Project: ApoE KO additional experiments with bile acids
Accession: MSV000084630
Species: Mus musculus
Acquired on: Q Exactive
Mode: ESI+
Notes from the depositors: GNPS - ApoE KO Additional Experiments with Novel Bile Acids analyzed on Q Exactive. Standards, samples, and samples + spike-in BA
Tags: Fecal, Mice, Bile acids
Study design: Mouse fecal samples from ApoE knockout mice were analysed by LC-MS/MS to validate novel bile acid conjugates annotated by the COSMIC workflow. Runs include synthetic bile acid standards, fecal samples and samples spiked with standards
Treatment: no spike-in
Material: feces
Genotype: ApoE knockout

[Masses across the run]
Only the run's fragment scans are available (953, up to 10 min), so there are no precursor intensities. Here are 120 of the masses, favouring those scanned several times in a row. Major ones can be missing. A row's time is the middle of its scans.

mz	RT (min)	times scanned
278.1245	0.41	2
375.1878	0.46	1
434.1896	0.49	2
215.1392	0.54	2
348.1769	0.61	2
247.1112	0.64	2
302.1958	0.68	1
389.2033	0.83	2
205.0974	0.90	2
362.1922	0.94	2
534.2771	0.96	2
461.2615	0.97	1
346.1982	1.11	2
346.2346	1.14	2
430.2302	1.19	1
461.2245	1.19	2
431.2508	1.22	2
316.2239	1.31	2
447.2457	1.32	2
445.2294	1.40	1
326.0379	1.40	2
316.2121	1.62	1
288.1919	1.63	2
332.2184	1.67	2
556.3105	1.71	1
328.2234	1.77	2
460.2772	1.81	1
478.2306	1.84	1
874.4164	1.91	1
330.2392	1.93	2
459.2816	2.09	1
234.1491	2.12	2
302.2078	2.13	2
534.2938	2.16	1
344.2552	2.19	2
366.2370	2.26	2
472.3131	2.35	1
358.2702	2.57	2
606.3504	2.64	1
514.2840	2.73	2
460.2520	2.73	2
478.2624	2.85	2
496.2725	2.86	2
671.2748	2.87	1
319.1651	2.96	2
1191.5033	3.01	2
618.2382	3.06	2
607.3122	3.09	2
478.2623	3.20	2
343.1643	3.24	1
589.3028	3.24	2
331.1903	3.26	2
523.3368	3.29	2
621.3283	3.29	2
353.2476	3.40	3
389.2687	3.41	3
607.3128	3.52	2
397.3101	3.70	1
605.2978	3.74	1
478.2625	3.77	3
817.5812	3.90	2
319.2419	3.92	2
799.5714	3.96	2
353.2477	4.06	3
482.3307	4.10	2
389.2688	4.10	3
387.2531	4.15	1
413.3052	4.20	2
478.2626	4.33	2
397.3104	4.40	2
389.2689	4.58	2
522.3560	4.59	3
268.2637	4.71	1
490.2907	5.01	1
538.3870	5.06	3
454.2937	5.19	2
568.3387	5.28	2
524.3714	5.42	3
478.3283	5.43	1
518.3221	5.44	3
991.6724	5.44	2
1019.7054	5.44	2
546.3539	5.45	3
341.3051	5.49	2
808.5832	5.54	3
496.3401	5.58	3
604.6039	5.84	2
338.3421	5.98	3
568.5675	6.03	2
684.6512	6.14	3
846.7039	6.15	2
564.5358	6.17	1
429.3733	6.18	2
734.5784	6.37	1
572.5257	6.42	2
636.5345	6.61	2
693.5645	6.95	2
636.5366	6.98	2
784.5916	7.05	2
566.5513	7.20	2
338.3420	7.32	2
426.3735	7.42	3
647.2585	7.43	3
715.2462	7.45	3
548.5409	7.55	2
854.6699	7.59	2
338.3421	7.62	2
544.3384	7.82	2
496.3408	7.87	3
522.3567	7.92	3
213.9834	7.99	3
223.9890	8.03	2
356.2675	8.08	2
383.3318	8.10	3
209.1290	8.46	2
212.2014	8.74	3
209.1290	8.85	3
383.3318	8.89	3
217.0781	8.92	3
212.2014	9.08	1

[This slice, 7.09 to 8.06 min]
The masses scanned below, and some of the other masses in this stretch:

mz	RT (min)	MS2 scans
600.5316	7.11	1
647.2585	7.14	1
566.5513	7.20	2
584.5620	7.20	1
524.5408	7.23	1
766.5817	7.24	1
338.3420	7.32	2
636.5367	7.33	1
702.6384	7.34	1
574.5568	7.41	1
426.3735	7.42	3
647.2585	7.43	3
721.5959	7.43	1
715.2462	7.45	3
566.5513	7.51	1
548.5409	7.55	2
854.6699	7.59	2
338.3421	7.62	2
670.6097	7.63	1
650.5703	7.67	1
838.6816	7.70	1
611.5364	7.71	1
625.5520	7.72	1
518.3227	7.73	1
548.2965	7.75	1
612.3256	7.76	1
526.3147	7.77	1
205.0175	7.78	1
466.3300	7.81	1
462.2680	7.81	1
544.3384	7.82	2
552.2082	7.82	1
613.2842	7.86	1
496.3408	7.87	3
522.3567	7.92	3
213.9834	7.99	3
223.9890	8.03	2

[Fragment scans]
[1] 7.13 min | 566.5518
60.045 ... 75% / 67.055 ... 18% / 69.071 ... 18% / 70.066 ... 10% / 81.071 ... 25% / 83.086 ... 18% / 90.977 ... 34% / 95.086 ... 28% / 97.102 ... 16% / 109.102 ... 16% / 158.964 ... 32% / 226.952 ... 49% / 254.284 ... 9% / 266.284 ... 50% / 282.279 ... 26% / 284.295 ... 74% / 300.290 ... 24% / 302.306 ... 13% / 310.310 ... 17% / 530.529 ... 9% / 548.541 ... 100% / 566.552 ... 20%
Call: Likely formula C36H71NO3 ([M+H]+, ion C36H72NO3+). (p = 0.95). Class: Sphingolipids.
Peak assignments: 566.552: C36H72NO3+ precursor | 548.541: C36H70NO2+ loss of H2O | 530.529: C36H68NO+ loss of 2 H2O | 310.310: C20H40NO+ | 302.306: C18H40NO2+ | 300.290: C18H38NO2+ | 284.295: C18H38NO+ | 282.279: C18H36NO+ | 266.284: C18H36N+ | 254.284: C17H36N+ | 109.102: C8H13+ | 97.102: C7H13+ | 95.086: C7H11+ | 83.086: C6H11+ | 81.071: C6H9+ | 70.066: C4H8N+ | 69.071: C5H9+ | 67.055: C5H7+ | 60.045: C2H6NO+

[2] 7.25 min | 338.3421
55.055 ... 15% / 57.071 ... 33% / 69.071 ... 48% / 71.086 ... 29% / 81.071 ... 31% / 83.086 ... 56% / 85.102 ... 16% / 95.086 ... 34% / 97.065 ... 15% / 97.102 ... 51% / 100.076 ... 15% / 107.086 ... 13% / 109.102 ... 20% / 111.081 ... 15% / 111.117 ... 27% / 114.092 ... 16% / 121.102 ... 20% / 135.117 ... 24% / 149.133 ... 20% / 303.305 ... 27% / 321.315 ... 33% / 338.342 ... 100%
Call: Likely formula C22H43NO ([M+H]+, ion C22H44NO+). (p = 0.95). Class: Fatty Acyls.
Peak assignments: 338.342: C22H44NO+ precursor | 321.315: C22H41O+ loss of NH3 | 303.305: C22H39+ loss of H2O + NH3 | 149.133: C11H17+ | 135.117: C10H15+ | 121.102: C9H13+ | 114.092: C6H12NO+ | 111.117: C8H15+ | 111.081: C7H11O+ | 109.102: C8H13+ | 107.086: C8H11+ | 100.076: C5H10NO+ | 97.102: C7H13+ | 97.065: C6H9O+ | 95.086: C7H11+ | 85.102: C6H13+ | 83.086: C6H11+ | 81.071: C6H9+ | 71.086: C5H11+ | 69.071: C5H9+ | 57.071: C4H9+ | 55.055: C4H7+

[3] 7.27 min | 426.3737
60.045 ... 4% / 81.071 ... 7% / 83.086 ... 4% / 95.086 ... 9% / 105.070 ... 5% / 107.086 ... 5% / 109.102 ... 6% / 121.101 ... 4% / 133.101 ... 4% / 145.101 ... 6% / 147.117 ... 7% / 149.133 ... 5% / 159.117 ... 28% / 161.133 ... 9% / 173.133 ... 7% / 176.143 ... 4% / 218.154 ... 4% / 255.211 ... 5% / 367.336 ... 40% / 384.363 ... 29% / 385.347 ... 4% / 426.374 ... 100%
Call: Tentative composition C29H48NO+. (p = 0.76). Class: Steroids and steroid derivatives.
Peak assignments: 426.374: C29H48NO+ precursor | 385.347: C27H45O+ loss of C2H3N | 384.363: C27H46N+ loss of C2H2O | 367.336: C27H43+ loss of C2H5NO | 255.211: C19H27+ loss of C10H21NO | 218.154: C14H20NO+ | 176.143: C12H18N+ | 173.133: C13H17+ | 161.133: C12H17+ | 159.117: C12H15+ | 149.133: C11H17+ | 147.117: C11H15+ | 145.101: C11H13+ | 133.101: C10H13+ | 121.101: C9H13+ | 109.102: C8H13+ | 107.086: C8H11+ | 105.070: C8H9+ | 95.086: C7H11+ | 83.086: C6H11+ | 81.071: C6H9+ | 60.045: C2H6NO+
Structure candidates, most likely first: CC(=O)NC1CCC2(C)C(=CC=C3C2CCC2(C)C3CCC2C(C)CCCC(C)C)C1 as [M+H]+ (7%) | CC(=O)NC1CC2C3CCC(C(C)CCCC(C)C)C3(C)CCC2C2(C)CCC(O)CC12O as [M+H-2H2O]+ (4%) | other (89%)

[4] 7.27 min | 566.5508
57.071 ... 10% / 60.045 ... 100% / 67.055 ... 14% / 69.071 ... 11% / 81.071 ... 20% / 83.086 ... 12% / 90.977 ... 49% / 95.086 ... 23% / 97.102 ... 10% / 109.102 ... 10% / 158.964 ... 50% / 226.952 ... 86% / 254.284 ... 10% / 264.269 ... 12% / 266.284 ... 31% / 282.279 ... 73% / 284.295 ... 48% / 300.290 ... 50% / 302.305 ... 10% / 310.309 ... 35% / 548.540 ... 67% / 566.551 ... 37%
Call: Tentatively the lipid Cer 36:1;O2 (C36H71NO3, [M+H]+). (p = 0.51).
Peak assignments: 566.551: C36H72NO3+ precursor | 548.540: C36H70NO2+ loss of H2O | 302.305: C18H40NO2+ | 300.290: C18H38NO2+ | 284.295: C18H38NO+ | 282.279: C18H36NO+ | 266.284: C18H36N+ | 264.269: C18H34N+ | 254.284: C17H36N+ | 109.102: C8H13+ | 97.102: C7H13+ | 95.086: C7H11+ | 83.086: C6H11+ | 81.071: C6H9+ | 69.071: C5H9+ | 67.055: C5H7+ | 60.045: C2H6NO+ | 57.071: C4H9+

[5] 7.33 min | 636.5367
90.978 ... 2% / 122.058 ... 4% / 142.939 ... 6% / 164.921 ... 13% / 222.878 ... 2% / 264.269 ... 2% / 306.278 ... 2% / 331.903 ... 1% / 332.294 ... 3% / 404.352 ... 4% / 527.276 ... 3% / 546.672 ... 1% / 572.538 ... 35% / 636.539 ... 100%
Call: Likely inorganic or metal-containing ion. (p = 0.65)

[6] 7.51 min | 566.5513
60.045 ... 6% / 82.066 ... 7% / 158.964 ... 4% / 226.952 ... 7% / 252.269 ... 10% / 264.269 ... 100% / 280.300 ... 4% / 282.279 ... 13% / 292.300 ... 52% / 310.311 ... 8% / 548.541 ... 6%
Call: Fragments are those of a ceramide. Mass fits Cer 36:1;O2, C36H71NO3, as [M+H]+.
Peak assignments: 548.541: C36H70NO2+ loss of H2O | 310.311: C20H40NO+ | 292.300: C20H38N+ | 282.279: C18H36NO+ | 280.300: C19H38N+ | 264.269: C18H34N+ | 252.269: C17H34N+ | 82.066: C5H8N+ | 60.045: C2H6NO+

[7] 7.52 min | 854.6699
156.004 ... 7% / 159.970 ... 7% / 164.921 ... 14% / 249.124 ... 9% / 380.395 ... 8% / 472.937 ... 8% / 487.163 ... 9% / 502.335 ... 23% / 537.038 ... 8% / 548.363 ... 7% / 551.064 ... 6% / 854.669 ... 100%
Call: Ion formula C47H93NNaO10+; adduct and structure open. Another ion of the same compound would help confirm this.

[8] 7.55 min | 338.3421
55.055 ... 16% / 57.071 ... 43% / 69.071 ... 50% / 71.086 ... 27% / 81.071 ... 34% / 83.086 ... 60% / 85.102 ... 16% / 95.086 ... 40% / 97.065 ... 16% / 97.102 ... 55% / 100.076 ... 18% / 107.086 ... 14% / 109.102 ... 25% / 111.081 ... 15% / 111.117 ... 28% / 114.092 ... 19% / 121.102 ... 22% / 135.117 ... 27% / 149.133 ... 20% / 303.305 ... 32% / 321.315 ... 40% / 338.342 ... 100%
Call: Likely formula C22H43NO ([M+H]+, ion C22H44NO+). (p = 0.96).
Peak assignments: 338.342: C22H44NO+ precursor | 321.315: C22H41O+ loss of NH3 | 303.305: C22H39+ loss of H2O + NH3 | 149.133: C11H17+ | 135.117: C10H15+ | 121.102: C9H13+ | 114.092: C6H12NO+ | 111.117: C8H15+ | 111.081: C7H11O+ | 109.102: C8H13+ | 107.086: C8H11+ | 100.076: C5H10NO+ | 97.102: C7H13+ | 97.065: C6H9O+ | 95.086: C7H11+ | 85.102: C6H13+ | 83.086: C6H11+ | 81.071: C6H9+ | 71.086: C5H11+ | 69.071: C5H9+ | 57.071: C4H9+ | 55.055: C4H7+

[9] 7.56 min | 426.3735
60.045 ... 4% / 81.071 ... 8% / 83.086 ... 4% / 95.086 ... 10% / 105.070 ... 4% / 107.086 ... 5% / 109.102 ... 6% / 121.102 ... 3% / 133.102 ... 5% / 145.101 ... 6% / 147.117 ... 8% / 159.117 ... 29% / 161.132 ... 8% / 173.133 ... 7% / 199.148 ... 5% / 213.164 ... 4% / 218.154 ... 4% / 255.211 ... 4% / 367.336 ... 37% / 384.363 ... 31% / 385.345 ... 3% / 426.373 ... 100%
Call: Tentative composition C29H48NO+. (p = 0.76). Class: Steroids and steroid derivatives.
Peak assignments: 426.373: C29H48NO+ precursor | 384.363: C27H46N+ loss of C2H2O | 367.336: C27H43+ loss of C2H5NO | 255.211: C19H27+ loss of C10H21NO | 218.154: C14H20NO+ | 213.164: C16H21+ | 199.148: C15H19+ | 173.133: C13H17+ | 161.132: C12H17+ | 159.117: C12H15+ | 147.117: C11H15+ | 145.101: C11H13+ | 133.102: C10H13+ | 121.102: C9H13+ | 109.102: C8H13+ | 107.086: C8H11+ | 105.070: C8H9+ | 95.086: C7H11+ | 83.086: C6H11+ | 81.071: C6H9+ | 60.045: C2H6NO+
Structure candidates, most likely first: CC(=O)NC1CCC2(C)C(=CC=C3C2CCC2(C)C3CCC2C(C)CCCC(C)C)C1 as [M+H]+ (7%) | CC(=O)NC1CC2C3CCC(C(C)CCCC(C)C)C3(C)CCC2C2(C)CCC(O)CC12O as [M+H-2H2O]+ (4%) | other (89%)

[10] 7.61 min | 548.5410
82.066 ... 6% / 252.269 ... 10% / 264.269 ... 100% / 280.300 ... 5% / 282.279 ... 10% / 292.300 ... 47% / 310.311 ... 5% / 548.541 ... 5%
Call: Comes out with scan 6, and the two masses fit one molecule, C36H71NO3, as [M+H]+ there and [M+H-H2O]+ here. [M+H-H2O]+ of Cer 36:1;O2, C36H71NO3 (rule-based lipid annotation). Only the total of carbons and double bonds is known.
Peak assignments: 548.541: C36H70NO2+ precursor | 310.311: C20H40NO+ | 292.300: C20H38N+ | 282.279: C18H36NO+ | 280.300: C19H38N+ | 264.269: C18H34N+ | 252.269: C17H34N+ | 82.066: C5H8N+

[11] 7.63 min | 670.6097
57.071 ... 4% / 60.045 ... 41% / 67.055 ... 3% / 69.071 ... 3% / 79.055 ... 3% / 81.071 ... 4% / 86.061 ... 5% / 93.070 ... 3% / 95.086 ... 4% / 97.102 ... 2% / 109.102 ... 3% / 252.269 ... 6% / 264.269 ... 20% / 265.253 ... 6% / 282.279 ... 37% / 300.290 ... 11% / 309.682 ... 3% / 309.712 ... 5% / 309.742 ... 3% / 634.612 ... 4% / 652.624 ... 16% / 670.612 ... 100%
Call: Tentatively the lipid Cer 42:2;O2 (C42H81NO3, [M+Na]+). Another ion of the same compound would help confirm this. (p = 0.58).
Peak assignments: 670.612: C42H81NNaO3+ precursor | 300.290: C18H38NO2+ | 282.279: C18H36NO+ | 265.253: C18H33O+ | 264.269: C18H34N+ | 252.269: C17H34N+ | 109.102: C8H13+ | 97.102: C7H13+ | 95.086: C7H11+ | 93.070: C7H9+ | 86.061: C4H8NO+ | 81.071: C6H9+ | 79.055: C6H7+ | 69.071: C5H9+ | 67.055: C5H7+ | 60.045: C2H6NO+ | 57.071: C4H9+

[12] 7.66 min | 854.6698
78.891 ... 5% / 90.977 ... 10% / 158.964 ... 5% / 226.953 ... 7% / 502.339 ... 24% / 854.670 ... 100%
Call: Ion formula C47H93NNaO10+; adduct and structure open. Another ion of the same compound would help confirm this.

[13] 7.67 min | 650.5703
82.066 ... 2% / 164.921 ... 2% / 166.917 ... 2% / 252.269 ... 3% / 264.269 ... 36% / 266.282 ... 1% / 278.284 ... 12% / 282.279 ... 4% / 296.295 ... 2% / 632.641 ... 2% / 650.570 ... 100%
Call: Tentatively the lipid Cer 38:0;O4 (C38H77NO5, [M+Na]+). Another ion of the same compound would help confirm this. (p = 0.55).
Peak assignments: 650.570: C38H77NNaO5+ precursor | 296.295: C19H38NO+ | 282.279: C18H36NO+ | 278.284: C19H36N+ | 264.269: C18H34N+ | 252.269: C17H34N+ | 82.066: C5H8N+

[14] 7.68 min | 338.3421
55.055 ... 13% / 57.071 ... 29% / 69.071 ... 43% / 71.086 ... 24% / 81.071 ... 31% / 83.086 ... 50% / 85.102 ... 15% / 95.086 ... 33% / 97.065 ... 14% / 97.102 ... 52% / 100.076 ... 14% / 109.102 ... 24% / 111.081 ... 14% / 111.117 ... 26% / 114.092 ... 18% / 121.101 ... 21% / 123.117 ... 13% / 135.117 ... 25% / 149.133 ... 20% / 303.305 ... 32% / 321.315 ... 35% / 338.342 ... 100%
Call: Likely formula C22H43NO ([M+H]+, ion C22H44NO+). (p = 0.96). Class: Fatty Acyls.
Peak assignments: 338.342: C22H44NO+ precursor | 321.315: C22H41O+ loss of NH3 | 303.305: C22H39+ loss of H2O + NH3 | 149.133: C11H17+ | 135.117: C10H15+ | 123.117: C9H15+ | 121.101: C9H13+ | 114.092: C6H12NO+ | 111.117: C8H15+ | 111.081: C7H11O+ | 109.102: C8H13+ | 100.076: C5H10NO+ | 97.102: C7H13+ | 97.065: C6H9O+ | 95.086: C7H11+ | 85.102: C6H13+ | 83.086: C6H11+ | 81.071: C6H9+ | 71.086: C5H11+ | 69.071: C5H9+ | 57.071: C4H9+ | 55.055: C4H7+

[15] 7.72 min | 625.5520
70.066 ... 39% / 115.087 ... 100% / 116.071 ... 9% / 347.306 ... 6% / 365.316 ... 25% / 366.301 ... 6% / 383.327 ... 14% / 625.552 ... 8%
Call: Likely formula C37H72N2O5 ([M+H]+, ion C37H73N2O5+). (p = 0.99). Class: Carboxylic acids and derivatives.
Peak assignments: 625.552: C37H73N2O5+ precursor | 383.327: C22H43N2O3+ | 366.301: C22H40NO3+ | 365.316: C22H41N2O2+ | 116.071: C5H10NO2+ | 115.087: C5H11N2O+ | 70.066: C4H8N+
Structure candidates for C37H72N2O5 [M+H]+, most likely first: Ornithine-containing lipid, CC(C)CCCCCCCCCCCC(=O)OC(CCCCCCCCCCCC(C)C)CC(=O)NC(CCCN)C(=O)O (19%) | CCCCCCCCCCCCCCC(CC(=O)NC(CCCN)C(=O)O)OC(=O)CCCCCCCCCCCC(C)C (in silico) (5%) | other (76%)

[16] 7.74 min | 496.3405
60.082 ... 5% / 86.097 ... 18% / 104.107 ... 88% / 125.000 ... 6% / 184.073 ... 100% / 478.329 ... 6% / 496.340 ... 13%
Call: Fragments are those of a lysophosphatidylcholine. Mass fits LPC 16:0, C24H50NO7P, as [M+H]+.
Peak assignments: 496.340: C24H51NO7P+ precursor | 478.329: C24H49NO6P+ loss of H2O | 184.073: C5H15NO4P+ | 125.000: C2H6O4P+ | 104.107: C5H14NO+ | 86.097: C5H12N+ | 60.082: C3H10N+

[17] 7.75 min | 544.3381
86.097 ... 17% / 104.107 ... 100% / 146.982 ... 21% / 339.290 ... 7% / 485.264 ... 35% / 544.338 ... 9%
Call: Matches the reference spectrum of LPC 18:1: C26H52NO7P, ion [M+Na]+. (lysophosphatidylcholine).
Peak assignments: 544.338: C26H52NNaO7P+ precursor | 485.264: C23H43NaO7P+ loss of C3H9N | 339.290: C21H39O3+ | 146.982: C2H5NaO4P+ | 104.107: C5H14NO+ | 86.097: C5H12N+

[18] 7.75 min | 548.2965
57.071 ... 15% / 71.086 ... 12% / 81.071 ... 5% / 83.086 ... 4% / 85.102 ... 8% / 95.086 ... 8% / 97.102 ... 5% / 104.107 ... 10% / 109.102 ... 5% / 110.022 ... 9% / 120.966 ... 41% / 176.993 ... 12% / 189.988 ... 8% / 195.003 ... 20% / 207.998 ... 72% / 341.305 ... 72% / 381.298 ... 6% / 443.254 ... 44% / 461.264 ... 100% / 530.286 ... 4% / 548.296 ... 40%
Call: Tentatively the lipid LPS 18:0 (C24H48NO9P, [M+Na]+). (p = 0.66).
Peak assignments: 548.296: C24H48NNaO9P+ precursor | 530.286: C24H46NNaO8P+ loss of H2O | 461.264: C21H43NaO7P+ loss of C3H5NO2 | 443.254: C21H41NaO6P+ loss of C3H7NO3 | 381.298: C21H42NaO4+ loss of C3H6NO5P | 341.305: C21H41O3+ | 207.998: C3H8NNaO6P+ | 195.003: C3H9NaO6P+ | 189.988: C3H6NNaO5P+ | 176.993: C3H7NaO5P+ | 110.022: C3H5NNaO2+ | 109.102: C8H13+ | 104.107: C5H14NO+ | 97.102: C7H13+ | 95.086: C7H11+ | 85.102: C6H13+ | 83.086: C6H11+ | 81.071: C6H9+ | 71.086: C5H11+ | 57.071: C4H9+

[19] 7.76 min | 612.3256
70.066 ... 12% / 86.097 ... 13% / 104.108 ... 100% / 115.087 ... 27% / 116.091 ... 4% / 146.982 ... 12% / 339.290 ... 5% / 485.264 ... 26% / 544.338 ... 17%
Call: By mass alone: 115.087 C5H11N2O+, 104.108 C5H14NO+, 86.097 C5H12N+. Often a marker: 104.108 (choline); isomers are possible. No confident formula. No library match.

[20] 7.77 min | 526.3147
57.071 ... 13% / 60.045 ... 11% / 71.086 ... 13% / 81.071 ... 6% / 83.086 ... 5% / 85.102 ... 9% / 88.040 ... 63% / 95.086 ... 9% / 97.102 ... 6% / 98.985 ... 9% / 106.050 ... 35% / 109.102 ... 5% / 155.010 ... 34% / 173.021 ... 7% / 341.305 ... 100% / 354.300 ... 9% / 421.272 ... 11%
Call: Appears at about the same time as scan 18, and the two masses fit one molecule, C24H48NO9P, as [M+Na]+ there and [M+H]+ here. Tentatively the lipid LPS 18:0 (C24H48NO9P, [M+H]+). (p = 0.70).
Peak assignments: 421.272: C21H42O6P+ loss of C3H7NO3 | 354.300: C21H40NO3+ loss of C3H9O6P | 341.305: C21H41O3+ loss of C3H8NO6P | 173.021: C3H10O6P+ | 155.010: C3H8O5P+ | 109.102: C8H13+ | 106.050: C3H8NO3+ | 98.985: H4O4P+ | 97.102: C7H13+ | 95.086: C7H11+ | 88.040: C3H6NO2+ | 85.102: C6H13+ | 83.086: C6H11+ | 81.071: C6H9+ | 71.086: C5H11+ | 60.045: C2H6NO+ | 57.071: C4H9+

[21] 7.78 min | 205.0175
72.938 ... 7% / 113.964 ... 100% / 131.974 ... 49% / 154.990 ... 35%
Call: Likely inorganic or metal-containing ion. (p = 0.80)

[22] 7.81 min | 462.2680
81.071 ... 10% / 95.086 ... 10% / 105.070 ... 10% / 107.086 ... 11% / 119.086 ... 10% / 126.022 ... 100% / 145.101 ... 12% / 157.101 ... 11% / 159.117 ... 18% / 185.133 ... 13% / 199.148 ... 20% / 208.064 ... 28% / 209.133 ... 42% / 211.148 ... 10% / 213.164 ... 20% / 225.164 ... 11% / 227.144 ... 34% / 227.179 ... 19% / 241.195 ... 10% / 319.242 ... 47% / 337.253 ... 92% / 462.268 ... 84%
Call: Tentative composition C26H40NO4S+. (p = 0.64).
Peak assignments: 462.268: C26H40NO4S+ precursor | 337.253: C24H33O+ loss of C2H7NO3S | 319.242: C24H31+ | 241.195: C18H25+ | 227.179: C17H23+ | 227.144: C16H19O+ | 225.164: C17H21+ | 213.164: C16H21+ | 211.148: C16H19+ | 209.133: C16H17+ | 208.064: C7H14NO4S+ | 199.148: C15H19+ | 185.133: C14H17+ | 159.117: C12H15+ | 157.101: C12H13+ | 145.101: C11H13+ | 126.022: C2H8NO3S+ | 119.086: C9H11+ | 107.086: C8H11+ | 105.070: C8H9+ | 95.086: C7H11+ | 81.071: C6H9+

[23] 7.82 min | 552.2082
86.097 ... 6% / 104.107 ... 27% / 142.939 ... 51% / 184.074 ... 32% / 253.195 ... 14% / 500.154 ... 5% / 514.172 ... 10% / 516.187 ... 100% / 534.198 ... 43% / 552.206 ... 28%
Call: Neutral losses: H2O to 534.198, 2 H2O to 516.187. By mass alone: 104.107 C5H14NO+, 86.097 C5H12N+. Often a marker: 104.107 (choline); isomers are possible. No confident formula. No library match.

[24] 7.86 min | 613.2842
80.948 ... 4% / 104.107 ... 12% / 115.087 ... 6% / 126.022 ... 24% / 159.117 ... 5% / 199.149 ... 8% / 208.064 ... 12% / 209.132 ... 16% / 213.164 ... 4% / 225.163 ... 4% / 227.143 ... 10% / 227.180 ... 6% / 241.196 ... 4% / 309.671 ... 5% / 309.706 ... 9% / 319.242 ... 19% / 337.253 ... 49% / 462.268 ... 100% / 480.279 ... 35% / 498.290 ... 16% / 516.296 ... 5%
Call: Ion formula C26H49N2O10S2+; adduct and structure open.

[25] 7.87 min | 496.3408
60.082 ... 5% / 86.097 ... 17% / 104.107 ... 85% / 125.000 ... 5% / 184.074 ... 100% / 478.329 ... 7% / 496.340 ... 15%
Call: [M+H]+ of LPC 16:0, C24H50NO7P (rule-based lipid annotation). Branching and the place of the chain on the backbone are not determined.
Peak assignments: 496.340: C24H51NO7P+ precursor | 478.329: C24H49NO6P+ loss of H2O | 184.074: C5H15NO4P+ | 125.000: C2H6O4P+ | 104.107: C5H14NO+ | 86.097: C5H12N+ | 60.082: C3H10N+

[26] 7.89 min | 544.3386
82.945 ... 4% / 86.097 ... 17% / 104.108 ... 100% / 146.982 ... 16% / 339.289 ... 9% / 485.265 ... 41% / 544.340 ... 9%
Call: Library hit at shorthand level: LPC 18:1 | C26H52NO7P | [M+Na]+.
Peak assignments: 544.340: C26H52NNaO7P+ precursor | 485.265: C23H43NaO7P+ loss of C3H9N | 146.982: C2H5NaO4P+ | 104.108: C5H14NO+ | 86.097: C5H12N+

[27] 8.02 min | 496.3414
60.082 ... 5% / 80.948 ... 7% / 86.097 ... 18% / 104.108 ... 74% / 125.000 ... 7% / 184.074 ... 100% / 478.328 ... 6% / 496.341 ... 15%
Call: lysophosphatidylcholine; LPC 16:0; C24H50NO7P; [M+H]+. Branching and the place of the chain on the backbone are not determined.
Peak assignments: 496.341: C24H51NO7P+ precursor | 184.074: C5H15NO4P+ | 125.000: C2H6O4P+ | 104.108: C5H14NO+ | 86.097: C5H12N+ | 60.082: C3H10N+

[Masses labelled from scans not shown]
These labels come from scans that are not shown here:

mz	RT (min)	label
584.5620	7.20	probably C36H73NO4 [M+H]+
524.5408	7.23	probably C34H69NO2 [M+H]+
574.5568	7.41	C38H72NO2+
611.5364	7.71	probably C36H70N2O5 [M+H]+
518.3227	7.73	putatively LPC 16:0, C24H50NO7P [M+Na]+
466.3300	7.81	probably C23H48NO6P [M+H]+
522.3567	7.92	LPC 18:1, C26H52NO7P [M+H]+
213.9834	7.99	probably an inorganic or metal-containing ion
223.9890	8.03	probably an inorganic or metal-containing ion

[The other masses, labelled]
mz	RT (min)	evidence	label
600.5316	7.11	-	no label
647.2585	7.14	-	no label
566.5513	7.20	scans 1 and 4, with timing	tentatively Cer 36:1;O2, C36H71NO3 [M+H]+, though it may just be [M+H-H2O]+ of the molecule that gives 584.5620 (C36H73NO4)
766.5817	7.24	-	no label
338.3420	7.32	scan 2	probably C22H43NO [M+H]+
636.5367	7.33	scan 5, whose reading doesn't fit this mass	no label
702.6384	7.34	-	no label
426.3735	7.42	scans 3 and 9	tentatively C29H48NO+
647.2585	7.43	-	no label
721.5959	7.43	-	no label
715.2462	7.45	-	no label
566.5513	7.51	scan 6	Cer 36:1;O2, C36H71NO3 [M+H]+
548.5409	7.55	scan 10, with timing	probably [M+H-H2O]+ of the molecule that gives 566.5513 (Cer 36:1;O2)
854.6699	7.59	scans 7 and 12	probably C47H93NNaO10+
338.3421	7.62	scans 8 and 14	probably C22H43NO [M+H]+
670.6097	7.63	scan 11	tentatively Cer 42:2;O2, C42H81NO3 [M+Na]+
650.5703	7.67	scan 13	tentatively Cer 38:0;O4, C38H77NO5 [M+Na]+
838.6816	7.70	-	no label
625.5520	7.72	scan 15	probably C37H72N2O5 [M+H]+
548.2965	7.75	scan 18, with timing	probably [M+Na]+ of the molecule that gives 526.3147 (tentatively LPS 18:0)
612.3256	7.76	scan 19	no label
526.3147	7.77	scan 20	tentatively LPS 18:0, C24H48NO9P [M+H]+
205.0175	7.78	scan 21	probably an inorganic or metal-containing ion
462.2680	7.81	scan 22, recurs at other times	tentatively C26H40NO4S+ (perhaps background, or a peak's tail)
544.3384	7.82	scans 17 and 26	putatively LPC 18:1, C26H52NO7P [M+Na]+
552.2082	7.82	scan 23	no label
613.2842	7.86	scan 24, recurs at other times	probably C26H49N2O10S2+ (perhaps background, or a peak's tail)
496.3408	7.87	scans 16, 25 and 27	LPC 16:0, C24H50NO7P [M+H]+

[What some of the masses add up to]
- At 7.51 min, 2 masses probably come from one molecule, Cer 36:1;O2 (C36H71NO3): 566.5513 [M+H]+ and 548.5409 [M+H-H2O]+.
- At 7.77 min, 2 masses probably come from one molecule, tentatively LPS 18:0 (C24H48NO9P): 526.3147 [M+H]+ and 548.2965 [M+Na]+.